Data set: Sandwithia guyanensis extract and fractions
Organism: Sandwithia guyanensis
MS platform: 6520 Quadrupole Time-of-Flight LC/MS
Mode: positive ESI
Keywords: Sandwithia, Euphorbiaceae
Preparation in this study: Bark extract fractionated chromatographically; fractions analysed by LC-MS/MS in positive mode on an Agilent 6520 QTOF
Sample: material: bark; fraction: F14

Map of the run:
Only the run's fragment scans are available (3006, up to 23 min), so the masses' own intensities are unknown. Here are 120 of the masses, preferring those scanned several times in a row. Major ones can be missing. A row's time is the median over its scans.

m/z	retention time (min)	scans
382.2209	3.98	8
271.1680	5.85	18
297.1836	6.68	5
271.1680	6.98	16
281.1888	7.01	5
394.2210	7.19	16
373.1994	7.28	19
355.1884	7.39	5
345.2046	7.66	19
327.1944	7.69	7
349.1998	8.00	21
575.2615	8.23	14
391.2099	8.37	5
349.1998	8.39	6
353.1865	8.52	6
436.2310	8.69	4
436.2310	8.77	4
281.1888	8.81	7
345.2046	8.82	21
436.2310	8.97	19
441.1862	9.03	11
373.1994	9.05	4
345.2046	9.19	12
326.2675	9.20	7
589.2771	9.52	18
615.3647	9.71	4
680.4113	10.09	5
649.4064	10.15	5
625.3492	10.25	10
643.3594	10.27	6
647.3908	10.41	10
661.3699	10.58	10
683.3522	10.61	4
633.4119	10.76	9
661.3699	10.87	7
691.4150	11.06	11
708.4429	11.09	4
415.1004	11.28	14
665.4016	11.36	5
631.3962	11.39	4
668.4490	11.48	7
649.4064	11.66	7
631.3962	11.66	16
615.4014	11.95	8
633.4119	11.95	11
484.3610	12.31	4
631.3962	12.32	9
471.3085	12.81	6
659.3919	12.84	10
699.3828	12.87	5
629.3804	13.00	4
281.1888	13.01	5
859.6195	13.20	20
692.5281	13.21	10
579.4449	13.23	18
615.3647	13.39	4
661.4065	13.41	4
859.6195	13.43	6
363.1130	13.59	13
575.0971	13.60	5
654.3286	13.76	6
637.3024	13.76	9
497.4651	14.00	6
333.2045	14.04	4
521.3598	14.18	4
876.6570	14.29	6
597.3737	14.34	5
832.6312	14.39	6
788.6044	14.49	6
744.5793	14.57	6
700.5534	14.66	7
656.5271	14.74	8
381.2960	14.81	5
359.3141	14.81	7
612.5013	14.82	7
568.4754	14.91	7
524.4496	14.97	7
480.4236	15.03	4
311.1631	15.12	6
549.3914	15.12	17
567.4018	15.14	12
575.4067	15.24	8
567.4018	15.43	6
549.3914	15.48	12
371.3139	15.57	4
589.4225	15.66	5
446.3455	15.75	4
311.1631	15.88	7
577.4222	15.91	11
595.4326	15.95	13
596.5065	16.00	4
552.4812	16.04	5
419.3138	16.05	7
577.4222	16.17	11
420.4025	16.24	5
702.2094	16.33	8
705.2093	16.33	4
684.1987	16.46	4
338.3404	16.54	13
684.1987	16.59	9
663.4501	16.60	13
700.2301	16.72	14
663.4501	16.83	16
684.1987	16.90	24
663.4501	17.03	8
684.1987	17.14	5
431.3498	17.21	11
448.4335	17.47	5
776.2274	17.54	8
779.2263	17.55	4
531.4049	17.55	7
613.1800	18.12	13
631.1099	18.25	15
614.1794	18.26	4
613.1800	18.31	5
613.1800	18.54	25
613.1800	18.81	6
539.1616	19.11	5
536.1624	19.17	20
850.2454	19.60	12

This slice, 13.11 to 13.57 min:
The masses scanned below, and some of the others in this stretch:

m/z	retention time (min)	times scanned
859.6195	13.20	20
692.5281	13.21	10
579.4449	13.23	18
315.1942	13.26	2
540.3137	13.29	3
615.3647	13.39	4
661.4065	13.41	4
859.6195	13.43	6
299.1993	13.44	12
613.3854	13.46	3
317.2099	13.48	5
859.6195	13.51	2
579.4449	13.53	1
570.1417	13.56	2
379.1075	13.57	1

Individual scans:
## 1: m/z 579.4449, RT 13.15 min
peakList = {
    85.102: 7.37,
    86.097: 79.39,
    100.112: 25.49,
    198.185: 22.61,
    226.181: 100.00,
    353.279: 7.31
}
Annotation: Fragments with one fitting formula: 100.112 C6H14N+, 86.097 C5H12N+. Possible markers: 86.097 (leucine or isoleucine immonium).

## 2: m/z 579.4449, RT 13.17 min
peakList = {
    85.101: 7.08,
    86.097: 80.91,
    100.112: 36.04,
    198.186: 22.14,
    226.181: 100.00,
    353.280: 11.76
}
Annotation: Fragments with one fitting formula: 100.112 C6H14N+, 86.097 C5H12N+, 85.101 C6H13+. Possible markers: 86.097 (leucine or isoleucine immonium). Formula candidates: C32H59N4O5+ 0.10.

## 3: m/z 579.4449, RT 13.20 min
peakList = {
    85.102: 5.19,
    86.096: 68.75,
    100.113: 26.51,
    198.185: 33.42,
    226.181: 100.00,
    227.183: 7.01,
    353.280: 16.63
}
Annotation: Fragments with one fitting formula: 100.113 C6H14N+, 86.096 C5H12N+. Possible markers: 86.096 (leucine or isoleucine immonium).

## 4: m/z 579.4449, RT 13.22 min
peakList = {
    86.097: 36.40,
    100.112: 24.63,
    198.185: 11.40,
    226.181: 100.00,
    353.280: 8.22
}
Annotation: Fragments with one fitting formula: 100.112 C6H14N+, 86.097 C5H12N+. Possible markers: 86.097 (leucine or isoleucine immonium). Formula candidates: C30H64N2O6P+ 0.10.

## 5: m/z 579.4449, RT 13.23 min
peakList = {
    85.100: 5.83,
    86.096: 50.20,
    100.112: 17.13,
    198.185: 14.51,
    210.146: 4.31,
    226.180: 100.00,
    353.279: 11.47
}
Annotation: Fragments with one fitting formula: 100.112 C6H14N+, 86.096 C5H12N+. Possible markers: 86.096 (leucine or isoleucine immonium).

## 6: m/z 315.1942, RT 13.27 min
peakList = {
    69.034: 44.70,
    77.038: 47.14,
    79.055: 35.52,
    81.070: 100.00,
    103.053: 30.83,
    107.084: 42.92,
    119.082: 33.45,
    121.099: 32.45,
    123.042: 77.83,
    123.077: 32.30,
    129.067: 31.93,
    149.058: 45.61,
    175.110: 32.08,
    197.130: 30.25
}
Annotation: The ion is C20H27O3+.

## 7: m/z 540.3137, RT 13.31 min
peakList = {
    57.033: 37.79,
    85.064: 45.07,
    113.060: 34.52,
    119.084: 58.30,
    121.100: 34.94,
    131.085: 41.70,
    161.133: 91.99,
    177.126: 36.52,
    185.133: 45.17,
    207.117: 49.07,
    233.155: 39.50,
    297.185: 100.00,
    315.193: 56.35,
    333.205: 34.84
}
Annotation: Tentative composition C28H46NO9+.

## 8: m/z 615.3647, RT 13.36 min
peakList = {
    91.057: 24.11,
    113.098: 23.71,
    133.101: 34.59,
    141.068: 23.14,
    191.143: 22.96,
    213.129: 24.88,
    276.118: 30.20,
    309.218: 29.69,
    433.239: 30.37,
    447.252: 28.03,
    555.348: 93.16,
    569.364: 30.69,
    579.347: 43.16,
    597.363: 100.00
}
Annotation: Tentative composition C39H51O6+. This scan alone may not settle the call. Estimated probability 0.76.
Annotated peaks:
  579.347 C39H47O4+
  569.364 C38H49O4+
  555.348 C37H47O4+
  447.252 C29H35O4+
  433.239 C28H33O4+
  191.143 C13H19O+
  133.101 C10H13+

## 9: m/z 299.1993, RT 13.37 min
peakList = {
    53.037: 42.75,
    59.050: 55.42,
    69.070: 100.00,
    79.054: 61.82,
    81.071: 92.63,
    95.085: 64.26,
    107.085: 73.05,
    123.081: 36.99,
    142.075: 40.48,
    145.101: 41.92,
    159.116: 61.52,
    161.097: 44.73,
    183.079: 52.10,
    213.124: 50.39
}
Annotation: The ion is C20H27O2+. Estimated probability 0.92.
Annotated peaks:
  161.097 C11H13O+
  159.116 C12H15+
  145.101 C11H13+
  123.081 C8H11O+
  107.085 C8H11+
  95.085 C7H11+
  81.071 C6H9+
  79.054 C6H7+
  69.070 C5H9+
  59.050 C3H7O+

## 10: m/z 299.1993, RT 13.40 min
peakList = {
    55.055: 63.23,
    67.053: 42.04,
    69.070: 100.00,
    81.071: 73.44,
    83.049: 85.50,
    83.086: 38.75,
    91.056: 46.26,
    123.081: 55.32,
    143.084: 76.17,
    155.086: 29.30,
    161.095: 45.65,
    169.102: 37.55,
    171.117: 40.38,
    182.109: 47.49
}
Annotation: The ion is C20H27O2+. Estimated probability 0.99.
Annotated peaks:
  182.109 C14H14+•
  171.117 C13H15+
  169.102 C13H13+
  161.095 C11H13O+
  155.086 C12H11+
  123.081 C8H11O+
  83.086 C6H11+
  83.049 C5H7O+
  69.070 C5H9+

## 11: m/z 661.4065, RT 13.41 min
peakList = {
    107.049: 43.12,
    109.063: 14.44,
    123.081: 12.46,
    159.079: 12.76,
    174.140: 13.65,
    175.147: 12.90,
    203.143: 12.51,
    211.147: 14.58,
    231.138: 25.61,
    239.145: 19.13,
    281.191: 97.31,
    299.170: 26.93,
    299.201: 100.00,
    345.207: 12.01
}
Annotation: Tentative composition C41H57O7+. Estimated probability 0.78.
Annotated peaks:
  345.207 C21H29O4+
  299.201 C20H27O2+
  281.191 C20H25O+
  231.138 C15H19O2+
  203.143 C14H19O+
  174.140 C13H18+•
  123.081 C8H11O+
  107.049 C7H7O+

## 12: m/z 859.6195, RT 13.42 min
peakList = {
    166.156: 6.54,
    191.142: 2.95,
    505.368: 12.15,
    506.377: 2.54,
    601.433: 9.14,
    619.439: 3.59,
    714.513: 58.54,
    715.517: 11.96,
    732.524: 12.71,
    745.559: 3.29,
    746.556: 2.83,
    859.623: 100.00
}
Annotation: Likely formula C45H84N6O8 ([M+Na]+, ion C45H84N6NaO8+). Estimated probability 0.76. Class: Carboxylic acids and derivatives.
Annotated peaks:
  859.623 C45H84N6NaO8+ (precursor)
  732.524 C38H71N5NaO7+
  714.513 C38H69N5NaO6+
  601.433 C34H57N4O5+
  505.368 C21H50N6NaO6+
  166.156 C9H21NNa+

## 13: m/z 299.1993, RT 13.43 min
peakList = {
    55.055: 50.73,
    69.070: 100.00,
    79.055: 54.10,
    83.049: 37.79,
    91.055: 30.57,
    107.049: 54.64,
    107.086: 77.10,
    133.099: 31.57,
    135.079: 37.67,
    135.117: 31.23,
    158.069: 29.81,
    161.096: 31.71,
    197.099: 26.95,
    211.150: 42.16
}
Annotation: The ion is C20H27O2+. Estimated probability 0.95.
Annotated peaks:
  161.096 C11H13O+
  135.117 C10H15+
  107.086 C8H11+
  107.049 C7H7O+
  91.055 C7H7+
  83.049 C5H7O+
  79.055 C6H7+
  69.070 C5H9+
  55.055 C4H7+

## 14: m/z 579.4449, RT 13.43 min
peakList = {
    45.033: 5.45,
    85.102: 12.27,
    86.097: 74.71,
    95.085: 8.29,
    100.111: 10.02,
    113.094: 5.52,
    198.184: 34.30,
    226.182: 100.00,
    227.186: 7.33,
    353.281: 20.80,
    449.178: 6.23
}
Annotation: Fragments with one fitting formula: 95.085 C7H11+, 86.097 C5H12N+, 45.033 C2H5O+. Possible markers: 86.097 (leucine or isoleucine immonium).

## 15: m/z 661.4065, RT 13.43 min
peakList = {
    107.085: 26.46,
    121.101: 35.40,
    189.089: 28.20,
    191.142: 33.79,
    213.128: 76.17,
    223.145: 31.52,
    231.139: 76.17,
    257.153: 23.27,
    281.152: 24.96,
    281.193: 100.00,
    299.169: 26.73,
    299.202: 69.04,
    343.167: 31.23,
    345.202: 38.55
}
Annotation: Tentative composition C41H57O7+. This scan alone may not settle the call.

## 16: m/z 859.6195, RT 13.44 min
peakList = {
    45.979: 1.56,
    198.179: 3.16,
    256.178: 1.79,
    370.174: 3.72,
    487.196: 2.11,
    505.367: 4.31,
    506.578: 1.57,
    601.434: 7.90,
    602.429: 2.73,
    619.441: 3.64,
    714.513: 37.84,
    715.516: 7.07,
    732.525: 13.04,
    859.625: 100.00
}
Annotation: Likely formula C45H84N6O8 ([M+Na]+, ion C45H84N6NaO8+). Estimated probability 0.76. Class: Carboxylic acids and derivatives.
Annotated peaks:
  859.625 C45H84N6NaO8+ (precursor)
  714.513 C38H69N5NaO6+
  602.429 C33H56N5O5+
  601.434 C34H57N4O5+

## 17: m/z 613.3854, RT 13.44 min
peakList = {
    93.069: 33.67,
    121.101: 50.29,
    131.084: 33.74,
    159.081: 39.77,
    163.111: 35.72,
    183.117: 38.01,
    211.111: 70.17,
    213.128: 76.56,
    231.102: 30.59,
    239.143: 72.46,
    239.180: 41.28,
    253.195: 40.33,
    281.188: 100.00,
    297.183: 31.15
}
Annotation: Fragments with one fitting formula: 121.101 C9H13+, 93.069 C7H9+.

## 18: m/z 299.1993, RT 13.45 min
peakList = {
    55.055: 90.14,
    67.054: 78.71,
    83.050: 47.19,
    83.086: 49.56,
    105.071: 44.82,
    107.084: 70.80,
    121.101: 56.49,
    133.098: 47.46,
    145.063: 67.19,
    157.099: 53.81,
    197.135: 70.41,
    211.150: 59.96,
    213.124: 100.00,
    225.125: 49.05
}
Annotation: Tentative composition C20H27O2+.

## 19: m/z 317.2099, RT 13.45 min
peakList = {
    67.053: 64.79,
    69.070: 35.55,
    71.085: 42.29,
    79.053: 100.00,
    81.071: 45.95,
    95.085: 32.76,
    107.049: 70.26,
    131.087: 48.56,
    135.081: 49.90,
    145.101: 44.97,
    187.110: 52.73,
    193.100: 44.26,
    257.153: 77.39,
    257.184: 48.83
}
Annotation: The ion is C20H29O3+. Estimated probability 0.99.
Annotated peaks:
  257.153 C17H21O2+
  145.101 C11H13+
  135.081 C9H11O+
  107.049 C7H7O+
  95.085 C7H11+
  81.071 C6H9+
  79.053 C6H7+
  71.085 C5H11+
  69.070 C5H9+

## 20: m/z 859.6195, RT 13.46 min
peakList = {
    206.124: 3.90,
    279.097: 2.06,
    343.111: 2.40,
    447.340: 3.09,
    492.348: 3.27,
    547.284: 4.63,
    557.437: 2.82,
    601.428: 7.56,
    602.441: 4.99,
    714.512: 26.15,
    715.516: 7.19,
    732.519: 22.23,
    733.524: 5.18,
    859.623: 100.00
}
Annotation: Likely formula C45H84N6O8 ([M+Na]+, ion C45H84N6NaO8+). Estimated probability 0.73. Class: Carboxylic acids and derivatives.
Annotated peaks:
  859.623 C45H84N6NaO8+ (precursor)
  714.512 C38H69N5NaO6+
  547.284 C24H40N6NaO7+
  447.340 C22H44N6NaO2+
  206.124 C6H16N5O3+

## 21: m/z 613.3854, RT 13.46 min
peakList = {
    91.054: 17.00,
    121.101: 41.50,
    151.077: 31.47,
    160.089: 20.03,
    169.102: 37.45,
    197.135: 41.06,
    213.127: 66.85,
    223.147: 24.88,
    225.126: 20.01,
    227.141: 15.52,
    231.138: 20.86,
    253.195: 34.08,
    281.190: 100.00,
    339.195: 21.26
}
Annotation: Fragments with one fitting formula: 169.102 C13H13+, 121.101 C9H13+, 91.054 C7H7+. Possible markers: 91.054 (benzyl or tropylium).

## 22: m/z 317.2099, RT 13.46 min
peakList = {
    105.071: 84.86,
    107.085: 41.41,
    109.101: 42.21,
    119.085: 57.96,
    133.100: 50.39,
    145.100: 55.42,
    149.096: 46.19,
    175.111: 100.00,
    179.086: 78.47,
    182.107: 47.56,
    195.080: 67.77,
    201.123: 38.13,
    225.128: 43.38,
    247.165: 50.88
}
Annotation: Likely formula C20H28O3 ([M+H]+, ion C20H29O3+).

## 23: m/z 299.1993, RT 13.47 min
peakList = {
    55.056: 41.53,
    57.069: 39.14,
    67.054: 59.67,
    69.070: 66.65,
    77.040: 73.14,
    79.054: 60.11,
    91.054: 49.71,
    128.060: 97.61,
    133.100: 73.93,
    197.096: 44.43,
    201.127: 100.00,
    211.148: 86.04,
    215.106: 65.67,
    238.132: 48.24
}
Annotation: The ion is C20H27O2+. Estimated probability 0.96.
Annotated peaks:
  215.106 C14H15O2+
  211.148 C16H19+
  201.127 C14H17O+
  197.096 C14H13O+
  91.054 C7H7+
  79.054 C6H7+
  69.070 C5H9+
  67.054 C5H7+
  57.069 C4H9+

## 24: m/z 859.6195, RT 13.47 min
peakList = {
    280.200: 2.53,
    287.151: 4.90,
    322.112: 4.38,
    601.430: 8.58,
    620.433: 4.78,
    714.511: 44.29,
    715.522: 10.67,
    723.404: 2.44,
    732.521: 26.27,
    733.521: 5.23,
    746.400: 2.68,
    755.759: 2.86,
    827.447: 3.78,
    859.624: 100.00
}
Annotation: Likely formula C45H84N6O8 ([M+Na]+, ion C45H84N6NaO8+). Estimated probability 0.75. Class: Carboxylic acids and derivatives.
Annotated peaks:
  859.624 C45H84N6NaO8+ (precursor)
  715.522 C40H72N2NaO7+
  714.511 C38H69N5NaO6+
  620.433 C31H59N5NaO6+
  322.112 C11H17N5NaO5+
  280.200 C13H27N3NaO2+

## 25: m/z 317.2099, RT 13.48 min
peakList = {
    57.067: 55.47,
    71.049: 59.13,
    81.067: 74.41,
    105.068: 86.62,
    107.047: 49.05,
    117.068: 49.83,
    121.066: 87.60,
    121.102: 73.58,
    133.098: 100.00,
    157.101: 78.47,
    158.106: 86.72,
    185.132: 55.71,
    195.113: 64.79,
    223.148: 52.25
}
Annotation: The ion is C20H29O3+. Much of the strong signal is not assigned to this ion.

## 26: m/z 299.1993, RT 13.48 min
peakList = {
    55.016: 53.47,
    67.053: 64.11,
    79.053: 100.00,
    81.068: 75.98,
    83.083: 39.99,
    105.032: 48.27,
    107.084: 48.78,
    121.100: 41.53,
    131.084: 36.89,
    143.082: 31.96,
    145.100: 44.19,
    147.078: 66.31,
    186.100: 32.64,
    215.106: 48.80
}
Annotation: Tentative composition C20H27O2+. Much of the strong signal is not assigned to this ion.

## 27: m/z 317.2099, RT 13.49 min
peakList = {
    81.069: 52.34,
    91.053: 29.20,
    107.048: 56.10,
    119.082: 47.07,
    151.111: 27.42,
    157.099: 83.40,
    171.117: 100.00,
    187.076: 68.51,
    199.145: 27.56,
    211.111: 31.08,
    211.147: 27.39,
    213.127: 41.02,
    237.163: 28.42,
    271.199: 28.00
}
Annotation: The ion is C20H29O3+.

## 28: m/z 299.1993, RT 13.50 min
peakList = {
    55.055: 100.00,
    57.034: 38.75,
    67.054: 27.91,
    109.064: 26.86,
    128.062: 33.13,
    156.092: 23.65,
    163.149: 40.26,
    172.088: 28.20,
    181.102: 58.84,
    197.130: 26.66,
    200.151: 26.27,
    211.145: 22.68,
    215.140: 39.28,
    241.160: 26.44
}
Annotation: The ion is C20H27O2+. Estimated probability 0.93.
Annotated peaks:
  181.102 C14H13+
  172.088 C12H12O+•
  163.149 C12H19+
  128.062 C10H8+•
  109.064 C7H9O+
  67.054 C5H7+
  57.034 C3H5O+
  55.055 C4H7+

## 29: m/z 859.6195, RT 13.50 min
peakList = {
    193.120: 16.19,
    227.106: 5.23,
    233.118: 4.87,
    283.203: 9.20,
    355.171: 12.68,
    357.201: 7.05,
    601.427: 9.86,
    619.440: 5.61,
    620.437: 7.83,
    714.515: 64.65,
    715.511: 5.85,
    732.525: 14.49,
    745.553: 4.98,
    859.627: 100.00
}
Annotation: Likely formula C45H84N6O8 ([M+Na]+, ion C45H84N6NaO8+). Estimated probability 0.74. Class: Carboxylic acids and derivatives. This scan alone may not settle the call.
Annotated peaks:
  859.627 C45H84N6NaO8+ (precursor)
  714.515 C38H69N5NaO6+
  283.203 C18H28NaO+
  233.118 C14H17O3+
  227.106 C15H15O2+

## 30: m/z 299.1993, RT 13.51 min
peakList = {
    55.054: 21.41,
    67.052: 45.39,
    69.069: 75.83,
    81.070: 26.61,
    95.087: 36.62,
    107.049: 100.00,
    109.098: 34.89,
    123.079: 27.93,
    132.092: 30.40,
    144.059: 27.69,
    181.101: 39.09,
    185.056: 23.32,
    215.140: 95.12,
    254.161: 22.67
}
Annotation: The ion is C20H27O2+. Much of the strong signal is not assigned to this ion.

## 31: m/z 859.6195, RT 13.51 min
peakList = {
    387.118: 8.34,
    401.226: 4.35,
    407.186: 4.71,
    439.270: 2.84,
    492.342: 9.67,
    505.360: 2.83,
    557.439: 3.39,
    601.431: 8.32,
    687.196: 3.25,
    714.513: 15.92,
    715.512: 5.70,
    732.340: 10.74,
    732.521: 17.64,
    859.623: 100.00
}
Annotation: Likely formula C45H84N6O8 ([M+Na]+, ion C45H84N6NaO8+). Estimated probability 0.74. Class: Carboxylic acids and derivatives. This scan alone may not settle the call.
Annotated peaks:
  859.623 C45H84N6NaO8+ (precursor)
  714.513 C38H69N5NaO6+

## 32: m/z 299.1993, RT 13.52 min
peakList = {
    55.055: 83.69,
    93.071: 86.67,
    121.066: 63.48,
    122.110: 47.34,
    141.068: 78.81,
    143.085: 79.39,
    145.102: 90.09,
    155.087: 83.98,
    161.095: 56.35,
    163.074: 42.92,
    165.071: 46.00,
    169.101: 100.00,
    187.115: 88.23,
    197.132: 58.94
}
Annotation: The ion is C20H27O2+. Estimated probability 0.94.
Annotated peaks:
  197.132 C15H17+
  169.101 C13H13+
  161.095 C11H13O+
  145.102 C11H13+
  143.085 C11H11+
  121.066 C8H9O+
  93.071 C7H9+

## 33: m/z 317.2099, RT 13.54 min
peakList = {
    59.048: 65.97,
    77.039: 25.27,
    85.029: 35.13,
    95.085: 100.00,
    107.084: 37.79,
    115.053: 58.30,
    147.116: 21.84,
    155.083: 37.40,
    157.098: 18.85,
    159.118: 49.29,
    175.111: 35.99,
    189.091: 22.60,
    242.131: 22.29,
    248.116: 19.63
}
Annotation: The ion is C20H29O3+. Estimated probability 0.97.
Annotated peaks:
  242.131 C16H18O2+•
  189.091 C12H13O2+
  175.111 C12H15O+
  147.116 C11H15+
  95.085 C7H11+
  85.029 C4H5O2+
  77.039 C6H5+
  59.048 C3H7O+

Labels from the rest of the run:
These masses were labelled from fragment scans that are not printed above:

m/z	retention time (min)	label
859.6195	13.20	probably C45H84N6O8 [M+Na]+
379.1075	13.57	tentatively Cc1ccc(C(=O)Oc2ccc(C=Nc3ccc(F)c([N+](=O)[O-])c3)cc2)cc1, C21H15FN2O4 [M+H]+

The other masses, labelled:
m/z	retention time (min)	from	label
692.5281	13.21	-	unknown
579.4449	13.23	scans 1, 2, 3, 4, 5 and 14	unknown
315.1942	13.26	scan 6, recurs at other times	probably C20H27O3+ (perhaps background, or a peak's tail)
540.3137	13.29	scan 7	tentatively C28H46NO9+
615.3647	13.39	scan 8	tentatively C39H51O6+
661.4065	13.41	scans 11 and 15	tentatively C41H57O7+
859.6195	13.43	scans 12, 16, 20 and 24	probably C45H84N6O8 [M+Na]+
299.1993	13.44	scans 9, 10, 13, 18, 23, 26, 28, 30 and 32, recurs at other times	C20H27O2+ (perhaps background, or a peak's tail)
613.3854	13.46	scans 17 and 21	unknown
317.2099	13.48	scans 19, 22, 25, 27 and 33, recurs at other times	probably C20H28O3 [M+H]+ (perhaps background, or a peak's tail)
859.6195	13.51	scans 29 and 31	probably C45H84N6O8 [M+Na]+
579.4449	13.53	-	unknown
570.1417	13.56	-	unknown